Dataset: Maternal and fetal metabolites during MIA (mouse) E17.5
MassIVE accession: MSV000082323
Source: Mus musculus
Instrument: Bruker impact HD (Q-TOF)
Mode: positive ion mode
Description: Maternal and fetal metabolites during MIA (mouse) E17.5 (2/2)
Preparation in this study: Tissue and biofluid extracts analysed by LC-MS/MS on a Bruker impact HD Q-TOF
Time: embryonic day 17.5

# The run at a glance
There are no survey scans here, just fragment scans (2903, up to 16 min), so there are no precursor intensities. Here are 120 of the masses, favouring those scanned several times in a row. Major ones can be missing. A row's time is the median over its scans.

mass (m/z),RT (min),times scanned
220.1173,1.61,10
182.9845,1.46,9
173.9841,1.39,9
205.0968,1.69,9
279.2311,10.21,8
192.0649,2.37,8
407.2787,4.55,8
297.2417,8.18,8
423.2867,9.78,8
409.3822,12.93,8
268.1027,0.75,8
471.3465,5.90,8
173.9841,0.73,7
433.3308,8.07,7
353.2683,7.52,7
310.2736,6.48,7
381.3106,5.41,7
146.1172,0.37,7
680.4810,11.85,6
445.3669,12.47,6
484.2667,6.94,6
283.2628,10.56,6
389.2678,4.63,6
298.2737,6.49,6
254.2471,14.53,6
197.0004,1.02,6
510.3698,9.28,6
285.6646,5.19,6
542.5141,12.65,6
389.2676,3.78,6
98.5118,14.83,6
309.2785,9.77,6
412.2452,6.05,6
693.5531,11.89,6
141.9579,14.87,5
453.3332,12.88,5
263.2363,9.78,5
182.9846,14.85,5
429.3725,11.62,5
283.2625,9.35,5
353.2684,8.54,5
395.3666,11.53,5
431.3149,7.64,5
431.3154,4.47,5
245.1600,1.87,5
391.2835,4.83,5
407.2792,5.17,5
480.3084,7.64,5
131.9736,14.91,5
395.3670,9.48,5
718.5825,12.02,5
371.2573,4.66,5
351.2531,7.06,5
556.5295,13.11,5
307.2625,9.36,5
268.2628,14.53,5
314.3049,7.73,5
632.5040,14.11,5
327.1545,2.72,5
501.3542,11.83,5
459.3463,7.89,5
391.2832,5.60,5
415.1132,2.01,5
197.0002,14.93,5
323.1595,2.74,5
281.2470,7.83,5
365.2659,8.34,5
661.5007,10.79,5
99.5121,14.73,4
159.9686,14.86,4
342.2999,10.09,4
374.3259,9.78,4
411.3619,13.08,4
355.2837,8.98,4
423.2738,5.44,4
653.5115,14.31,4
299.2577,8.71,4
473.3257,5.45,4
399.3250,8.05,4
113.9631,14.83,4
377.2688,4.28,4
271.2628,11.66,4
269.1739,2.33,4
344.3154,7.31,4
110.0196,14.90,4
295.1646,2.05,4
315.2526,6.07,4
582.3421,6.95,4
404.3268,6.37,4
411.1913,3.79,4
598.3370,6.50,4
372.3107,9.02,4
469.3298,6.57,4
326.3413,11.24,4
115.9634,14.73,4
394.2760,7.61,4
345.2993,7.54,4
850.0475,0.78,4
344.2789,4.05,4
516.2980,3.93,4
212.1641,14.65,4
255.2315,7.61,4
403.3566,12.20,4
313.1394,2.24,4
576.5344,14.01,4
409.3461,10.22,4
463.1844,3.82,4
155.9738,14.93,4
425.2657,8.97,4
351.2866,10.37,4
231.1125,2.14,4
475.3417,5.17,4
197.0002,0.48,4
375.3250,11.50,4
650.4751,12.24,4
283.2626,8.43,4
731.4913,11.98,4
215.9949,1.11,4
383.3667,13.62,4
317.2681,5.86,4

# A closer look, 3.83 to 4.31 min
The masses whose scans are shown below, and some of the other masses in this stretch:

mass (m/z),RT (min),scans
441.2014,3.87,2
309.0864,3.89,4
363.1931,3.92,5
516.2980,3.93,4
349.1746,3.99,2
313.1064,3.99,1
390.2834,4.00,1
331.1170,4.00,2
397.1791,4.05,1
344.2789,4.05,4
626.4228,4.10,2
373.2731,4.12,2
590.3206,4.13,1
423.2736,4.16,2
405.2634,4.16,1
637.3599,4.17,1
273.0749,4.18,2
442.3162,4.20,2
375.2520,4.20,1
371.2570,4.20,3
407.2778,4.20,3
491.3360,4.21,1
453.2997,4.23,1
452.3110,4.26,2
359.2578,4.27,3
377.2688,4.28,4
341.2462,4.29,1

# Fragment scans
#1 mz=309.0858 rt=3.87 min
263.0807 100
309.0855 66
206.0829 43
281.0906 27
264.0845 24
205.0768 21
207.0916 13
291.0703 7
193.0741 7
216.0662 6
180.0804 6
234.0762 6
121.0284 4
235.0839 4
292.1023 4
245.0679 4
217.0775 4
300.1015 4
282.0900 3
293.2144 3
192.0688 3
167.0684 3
Ion C17H13N2O4+, likely [M+H]+ of C17H12N2O4; structure open. Class: Harmala alkaloids.
Peak assignments:
- 121.0284 C7H5O2+ (C10H8N2O2 lost)
- 180.0804 C13H10N+ (C4H3NO4 lost)
- 206.0829 C14H10N2+•
- 207.0916 C14H11N2+ (C3H2O4 lost)
- 263.0807 C16H11N2O2+ (CH2O2 lost)
- 281.0906 C16H13N2O3+ (CO lost)
- 309.0855 C17H13N2O4+ precursor
Candidates for C17H12N2O4 [M+H]+, with the chance of each:
- 0.62 Flazin, O=C(O)c1cc2c([nH]c3ccccc32)c(-c2ccc(CO)o2)n1
- 0.38 none of these

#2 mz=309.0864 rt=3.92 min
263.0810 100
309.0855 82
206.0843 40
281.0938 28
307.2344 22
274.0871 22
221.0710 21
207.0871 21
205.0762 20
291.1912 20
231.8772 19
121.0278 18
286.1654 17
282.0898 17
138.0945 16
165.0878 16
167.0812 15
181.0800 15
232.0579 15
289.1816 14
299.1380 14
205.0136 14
Ion C17H13N2O4+, likely [M+H]+ of C17H12N2O4; structure open.

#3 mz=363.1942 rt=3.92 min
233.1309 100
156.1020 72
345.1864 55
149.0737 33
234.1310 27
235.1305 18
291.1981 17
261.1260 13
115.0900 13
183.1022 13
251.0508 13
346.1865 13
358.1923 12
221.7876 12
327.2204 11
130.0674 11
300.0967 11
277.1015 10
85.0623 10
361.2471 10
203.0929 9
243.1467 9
Ion formula probably C16H31N2O5S+.
Peak assignments:
- 130.0674 C6H12NS+
- 149.0737 C5H13N2OS+
- 156.1020 C8H14NO2+
- 233.1309 C10H21N2O2S+ (C6H10O3 lost)
- 234.1310 C14H20NS+
- 261.1260 C11H21N2O3S+ (C5H10O2 lost)
- 291.1981 C15H31O3S+ (CN2O2 lost)
Candidates for C16H30N2O5S [M+H]+, with the chance of each:
- 0.20 CCC(C)C(=O)N(CCC(=O)NCCS)C(=O)C(O)C(C)(C)CO
- 0.09 CC(C)CC(=O)N(CCC(=O)NCCS)C(=O)C(O)C(C)(C)CO
- 0.71 none of these

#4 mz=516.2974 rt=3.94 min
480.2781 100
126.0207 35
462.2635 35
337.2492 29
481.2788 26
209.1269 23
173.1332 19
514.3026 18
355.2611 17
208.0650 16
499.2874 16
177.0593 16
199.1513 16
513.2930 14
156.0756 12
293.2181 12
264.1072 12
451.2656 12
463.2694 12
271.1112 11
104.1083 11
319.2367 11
Composition C26H46NO7S+; not identified further. Class: Steroids and steroid derivatives.
Peak assignments:
- 126.0207 C2H8NO3S+
- 177.0593 C10H11NS+•
- 199.1513 C12H23S+
- 264.1072 C10H18NO7+
- 271.1112 C20H15O+
- 355.2611 C24H35O2+
- 451.2656 C25H39O7+
- 480.2781 C26H42NO5S+ (2 H2O lost)
Candidates for C26H45NO7S [M+H]+, with the chance of each:
- 0.14 taurohyocholic acid, CC(CCC(=O)NCCS(=O)(=O)O)C1CCC2C3C(O)C(O)C4CC(O)CCC4(C)C3CCC12C
- 0.08 CC(CCC(=O)NCCS(=O)(=O)O)C1CCC2C3(O)CCC4CC(O)CCC4(C)C3CC(O)C12C
- 0.78 none of these

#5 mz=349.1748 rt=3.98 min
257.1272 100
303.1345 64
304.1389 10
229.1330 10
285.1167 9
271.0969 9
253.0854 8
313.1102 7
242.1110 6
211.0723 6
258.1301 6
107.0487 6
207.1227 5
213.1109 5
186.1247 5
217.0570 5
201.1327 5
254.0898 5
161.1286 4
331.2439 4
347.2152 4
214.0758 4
Ion formula probably C18H25N2O5+.
Peak assignments:
- 107.0487 C7H7O+
- 161.1286 C7H17N2O2+ (C11H8O3 lost)
- 207.1227 C9H19O5+ (C9H6N2 lost)
- 213.1109 C11H17O4+ (C7H8N2O lost)
- 229.1330 C14H17N2O+ (C4H8O4 lost)
- 253.0854 C16H13O3+
- 257.1272 C15H17N2O2+ (C3H8O3 lost)

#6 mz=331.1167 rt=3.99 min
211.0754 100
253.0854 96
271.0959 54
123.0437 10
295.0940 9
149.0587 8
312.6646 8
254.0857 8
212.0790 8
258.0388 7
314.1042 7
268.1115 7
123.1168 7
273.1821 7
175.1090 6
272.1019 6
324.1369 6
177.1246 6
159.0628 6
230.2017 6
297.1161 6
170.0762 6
Composition C18H19O6+; not identified further.
Peak assignments:
- 123.0437 C7H7O2+
- 149.0587 C9H9O2+ (C9H10O4 lost)
- 211.0754 C14H11O2+ (C4H8O4 lost)
- 253.0854 C16H13O3+ (C2H6O3 lost)
- 271.0959 C16H15O4+ (C2H4O2 lost)
- 295.0940 C18H15O4+ (2 H2O lost)

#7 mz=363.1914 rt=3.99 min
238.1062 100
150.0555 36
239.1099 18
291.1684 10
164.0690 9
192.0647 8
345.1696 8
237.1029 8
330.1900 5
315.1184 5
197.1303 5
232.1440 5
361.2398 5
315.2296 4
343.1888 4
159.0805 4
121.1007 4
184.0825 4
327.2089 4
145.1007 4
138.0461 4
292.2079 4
Ion formula probably C19H27N2O5+.
Peak assignments:
- 121.1007 C9H13+
- 159.0805 C11H11O+
- 164.0690 C9H10NO2+ (C10H17NO3 lost)
- 192.0647 C10H10NO3+ (C9H17NO2 lost)
- 238.1062 C12H16NO4+ (C7H11NO lost)
- 291.1684 C16H23N2O3+ (C3H4O2 lost)

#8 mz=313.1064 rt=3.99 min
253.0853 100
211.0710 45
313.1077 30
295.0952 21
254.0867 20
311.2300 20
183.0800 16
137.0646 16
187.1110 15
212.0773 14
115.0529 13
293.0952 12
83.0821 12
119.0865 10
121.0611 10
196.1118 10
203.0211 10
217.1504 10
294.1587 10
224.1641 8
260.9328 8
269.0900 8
Composition C18H17O5+; not identified further.

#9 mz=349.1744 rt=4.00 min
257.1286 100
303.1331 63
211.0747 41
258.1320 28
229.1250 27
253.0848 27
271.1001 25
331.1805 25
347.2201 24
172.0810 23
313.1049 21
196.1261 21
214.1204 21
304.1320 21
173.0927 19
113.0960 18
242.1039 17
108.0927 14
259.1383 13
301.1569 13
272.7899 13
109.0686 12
Neutral losses: C2H6O to 303.1331. By mass alone: 113.0960 C7H13O+. No confident formula. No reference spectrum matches.

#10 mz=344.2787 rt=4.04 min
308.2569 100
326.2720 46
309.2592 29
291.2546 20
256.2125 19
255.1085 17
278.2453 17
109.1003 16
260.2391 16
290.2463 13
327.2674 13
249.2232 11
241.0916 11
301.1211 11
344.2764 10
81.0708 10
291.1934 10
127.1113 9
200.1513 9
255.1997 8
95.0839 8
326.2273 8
Composition C19H38NO4+; not identified further.

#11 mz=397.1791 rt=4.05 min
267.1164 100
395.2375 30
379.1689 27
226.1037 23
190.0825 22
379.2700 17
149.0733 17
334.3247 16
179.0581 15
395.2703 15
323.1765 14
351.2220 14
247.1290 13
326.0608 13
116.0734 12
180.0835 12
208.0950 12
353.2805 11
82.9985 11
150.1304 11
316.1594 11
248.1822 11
Neutral losses: H2O to 379.1689. Ranked ion formulas (unconfirmed): C19H29N2O5S+, score 0.16. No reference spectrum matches.

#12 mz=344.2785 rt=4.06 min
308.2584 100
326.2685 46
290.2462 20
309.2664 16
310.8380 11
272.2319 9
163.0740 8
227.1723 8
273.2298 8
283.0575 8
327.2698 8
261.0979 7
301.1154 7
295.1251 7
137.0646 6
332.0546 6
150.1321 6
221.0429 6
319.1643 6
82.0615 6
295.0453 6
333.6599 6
Composition C19H38NO4+; not identified further.
Peak assignments:
- 163.0740 C10H11O2+
- 290.2462 C19H32NO+ (3 H2O lost)
- 308.2584 C19H34NO2+ (2 H2O lost)
- 326.2685 C19H36NO3+ (H2O lost)

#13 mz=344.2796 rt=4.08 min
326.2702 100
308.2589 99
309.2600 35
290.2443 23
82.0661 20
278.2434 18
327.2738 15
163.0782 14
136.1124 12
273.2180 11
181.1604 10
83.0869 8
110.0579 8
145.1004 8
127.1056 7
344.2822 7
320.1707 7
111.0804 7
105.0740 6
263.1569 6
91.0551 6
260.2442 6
Composition C19H38NO4+; not identified further. This scan alone may not settle the call.

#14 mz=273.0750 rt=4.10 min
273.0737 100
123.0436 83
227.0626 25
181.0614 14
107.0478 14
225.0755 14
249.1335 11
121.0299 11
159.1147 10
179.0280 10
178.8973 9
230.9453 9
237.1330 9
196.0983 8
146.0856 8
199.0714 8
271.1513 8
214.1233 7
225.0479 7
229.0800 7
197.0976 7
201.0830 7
Ion formula probably C15H13O5+.

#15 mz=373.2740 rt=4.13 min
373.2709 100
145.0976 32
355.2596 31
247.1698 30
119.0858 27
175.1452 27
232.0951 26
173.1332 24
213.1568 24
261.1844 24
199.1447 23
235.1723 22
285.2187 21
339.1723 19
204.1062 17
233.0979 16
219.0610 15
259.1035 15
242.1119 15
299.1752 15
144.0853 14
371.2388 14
Ion formula probably C24H37O3+. Some main peaks are unassigned, so the spectrum may be mixed.

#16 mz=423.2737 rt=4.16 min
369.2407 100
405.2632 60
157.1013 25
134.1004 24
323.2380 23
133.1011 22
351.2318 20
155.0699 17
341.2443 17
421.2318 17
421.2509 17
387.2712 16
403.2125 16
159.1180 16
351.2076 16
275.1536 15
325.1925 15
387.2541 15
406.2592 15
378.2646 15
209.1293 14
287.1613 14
Composition C24H39O6+; not identified further.

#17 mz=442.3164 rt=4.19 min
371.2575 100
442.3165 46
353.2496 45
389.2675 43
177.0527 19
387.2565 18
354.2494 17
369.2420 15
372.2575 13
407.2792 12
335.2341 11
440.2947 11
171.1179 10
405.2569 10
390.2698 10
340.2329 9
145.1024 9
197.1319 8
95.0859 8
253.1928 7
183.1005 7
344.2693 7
Composition C24H44NO6+; not identified further.

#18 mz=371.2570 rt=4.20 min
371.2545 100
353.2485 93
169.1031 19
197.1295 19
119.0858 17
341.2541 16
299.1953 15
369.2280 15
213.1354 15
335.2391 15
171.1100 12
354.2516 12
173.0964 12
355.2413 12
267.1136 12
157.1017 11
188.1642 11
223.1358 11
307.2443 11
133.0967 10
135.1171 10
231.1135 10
Ion formula probably C24H35O3+.

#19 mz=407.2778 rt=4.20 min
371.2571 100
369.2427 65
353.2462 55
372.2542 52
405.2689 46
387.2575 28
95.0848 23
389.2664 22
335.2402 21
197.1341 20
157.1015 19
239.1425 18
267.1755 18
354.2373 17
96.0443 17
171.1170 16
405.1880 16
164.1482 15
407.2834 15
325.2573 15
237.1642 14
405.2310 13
Composition C24H39O5+; not identified further.

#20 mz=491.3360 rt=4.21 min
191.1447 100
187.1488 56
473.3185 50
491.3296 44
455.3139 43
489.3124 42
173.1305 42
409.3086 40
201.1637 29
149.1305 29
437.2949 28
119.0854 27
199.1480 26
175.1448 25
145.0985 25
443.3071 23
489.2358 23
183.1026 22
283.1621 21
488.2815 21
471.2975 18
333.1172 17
Composition C29H47O6+; not identified further.

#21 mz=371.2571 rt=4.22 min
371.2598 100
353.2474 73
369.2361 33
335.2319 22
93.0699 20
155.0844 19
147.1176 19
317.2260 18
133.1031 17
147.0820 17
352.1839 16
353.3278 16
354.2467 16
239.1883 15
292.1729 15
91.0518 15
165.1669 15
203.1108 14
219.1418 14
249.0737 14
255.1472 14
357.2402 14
Neutral losses: 3 H2O to 317.2260. By mass alone: 155.0844 C12H11+, 93.0699 C7H9+. No confident formula. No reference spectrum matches.

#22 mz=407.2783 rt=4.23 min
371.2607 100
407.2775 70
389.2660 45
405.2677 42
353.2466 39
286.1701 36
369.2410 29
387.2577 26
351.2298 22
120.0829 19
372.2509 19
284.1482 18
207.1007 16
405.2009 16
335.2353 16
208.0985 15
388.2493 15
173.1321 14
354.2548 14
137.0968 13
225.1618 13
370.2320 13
Neutral losses: H2O to 389.2660, 3 H2O to 353.2466. By mass alone: 173.1321 C13H17+. No confident formula. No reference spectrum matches.

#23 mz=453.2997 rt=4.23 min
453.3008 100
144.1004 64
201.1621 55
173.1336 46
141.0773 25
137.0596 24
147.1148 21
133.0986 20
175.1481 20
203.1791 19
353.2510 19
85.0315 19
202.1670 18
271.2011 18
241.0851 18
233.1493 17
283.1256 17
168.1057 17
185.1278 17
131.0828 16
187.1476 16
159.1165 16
Ion formula probably C29H41O4+.

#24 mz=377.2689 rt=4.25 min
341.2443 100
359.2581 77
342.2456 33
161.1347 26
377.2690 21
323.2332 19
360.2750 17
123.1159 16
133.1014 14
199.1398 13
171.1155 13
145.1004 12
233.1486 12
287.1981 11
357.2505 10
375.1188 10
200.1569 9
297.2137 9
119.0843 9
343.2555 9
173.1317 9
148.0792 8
Composition C23H37O4+; not identified further.

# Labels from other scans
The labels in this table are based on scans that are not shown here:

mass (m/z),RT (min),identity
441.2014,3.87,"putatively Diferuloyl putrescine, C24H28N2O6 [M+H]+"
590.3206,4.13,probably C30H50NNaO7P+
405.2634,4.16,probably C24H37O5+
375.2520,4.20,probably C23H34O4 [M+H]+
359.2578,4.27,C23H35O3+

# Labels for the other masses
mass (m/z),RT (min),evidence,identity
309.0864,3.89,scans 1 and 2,probably C17H12N2O4 [M+H]+
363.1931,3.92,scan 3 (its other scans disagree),tentatively C16H31N2O5S+
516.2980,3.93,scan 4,C26H46NO7S+
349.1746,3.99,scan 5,tentatively C18H25N2O5+
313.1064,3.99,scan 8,probably C18H17O5+
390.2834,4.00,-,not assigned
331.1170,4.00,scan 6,C18H19O6+
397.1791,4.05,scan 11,not assigned
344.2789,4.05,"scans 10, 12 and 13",probably C19H38NO4+
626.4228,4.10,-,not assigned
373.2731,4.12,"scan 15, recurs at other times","tentatively C24H37O3+ (the spectrum may be mixed) (perhaps background, or a peak's tail)"
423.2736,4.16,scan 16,probably C24H39O6+
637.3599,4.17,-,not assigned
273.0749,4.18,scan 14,tentatively C15H13O5+
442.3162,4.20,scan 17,probably C24H44NO6+
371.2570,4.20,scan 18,tentatively C24H35O3+
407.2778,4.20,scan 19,probably C24H39O5+
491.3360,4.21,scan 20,probably C29H47O6+
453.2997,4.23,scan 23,tentatively C29H41O4+
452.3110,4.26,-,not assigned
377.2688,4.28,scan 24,probably C23H37O4+
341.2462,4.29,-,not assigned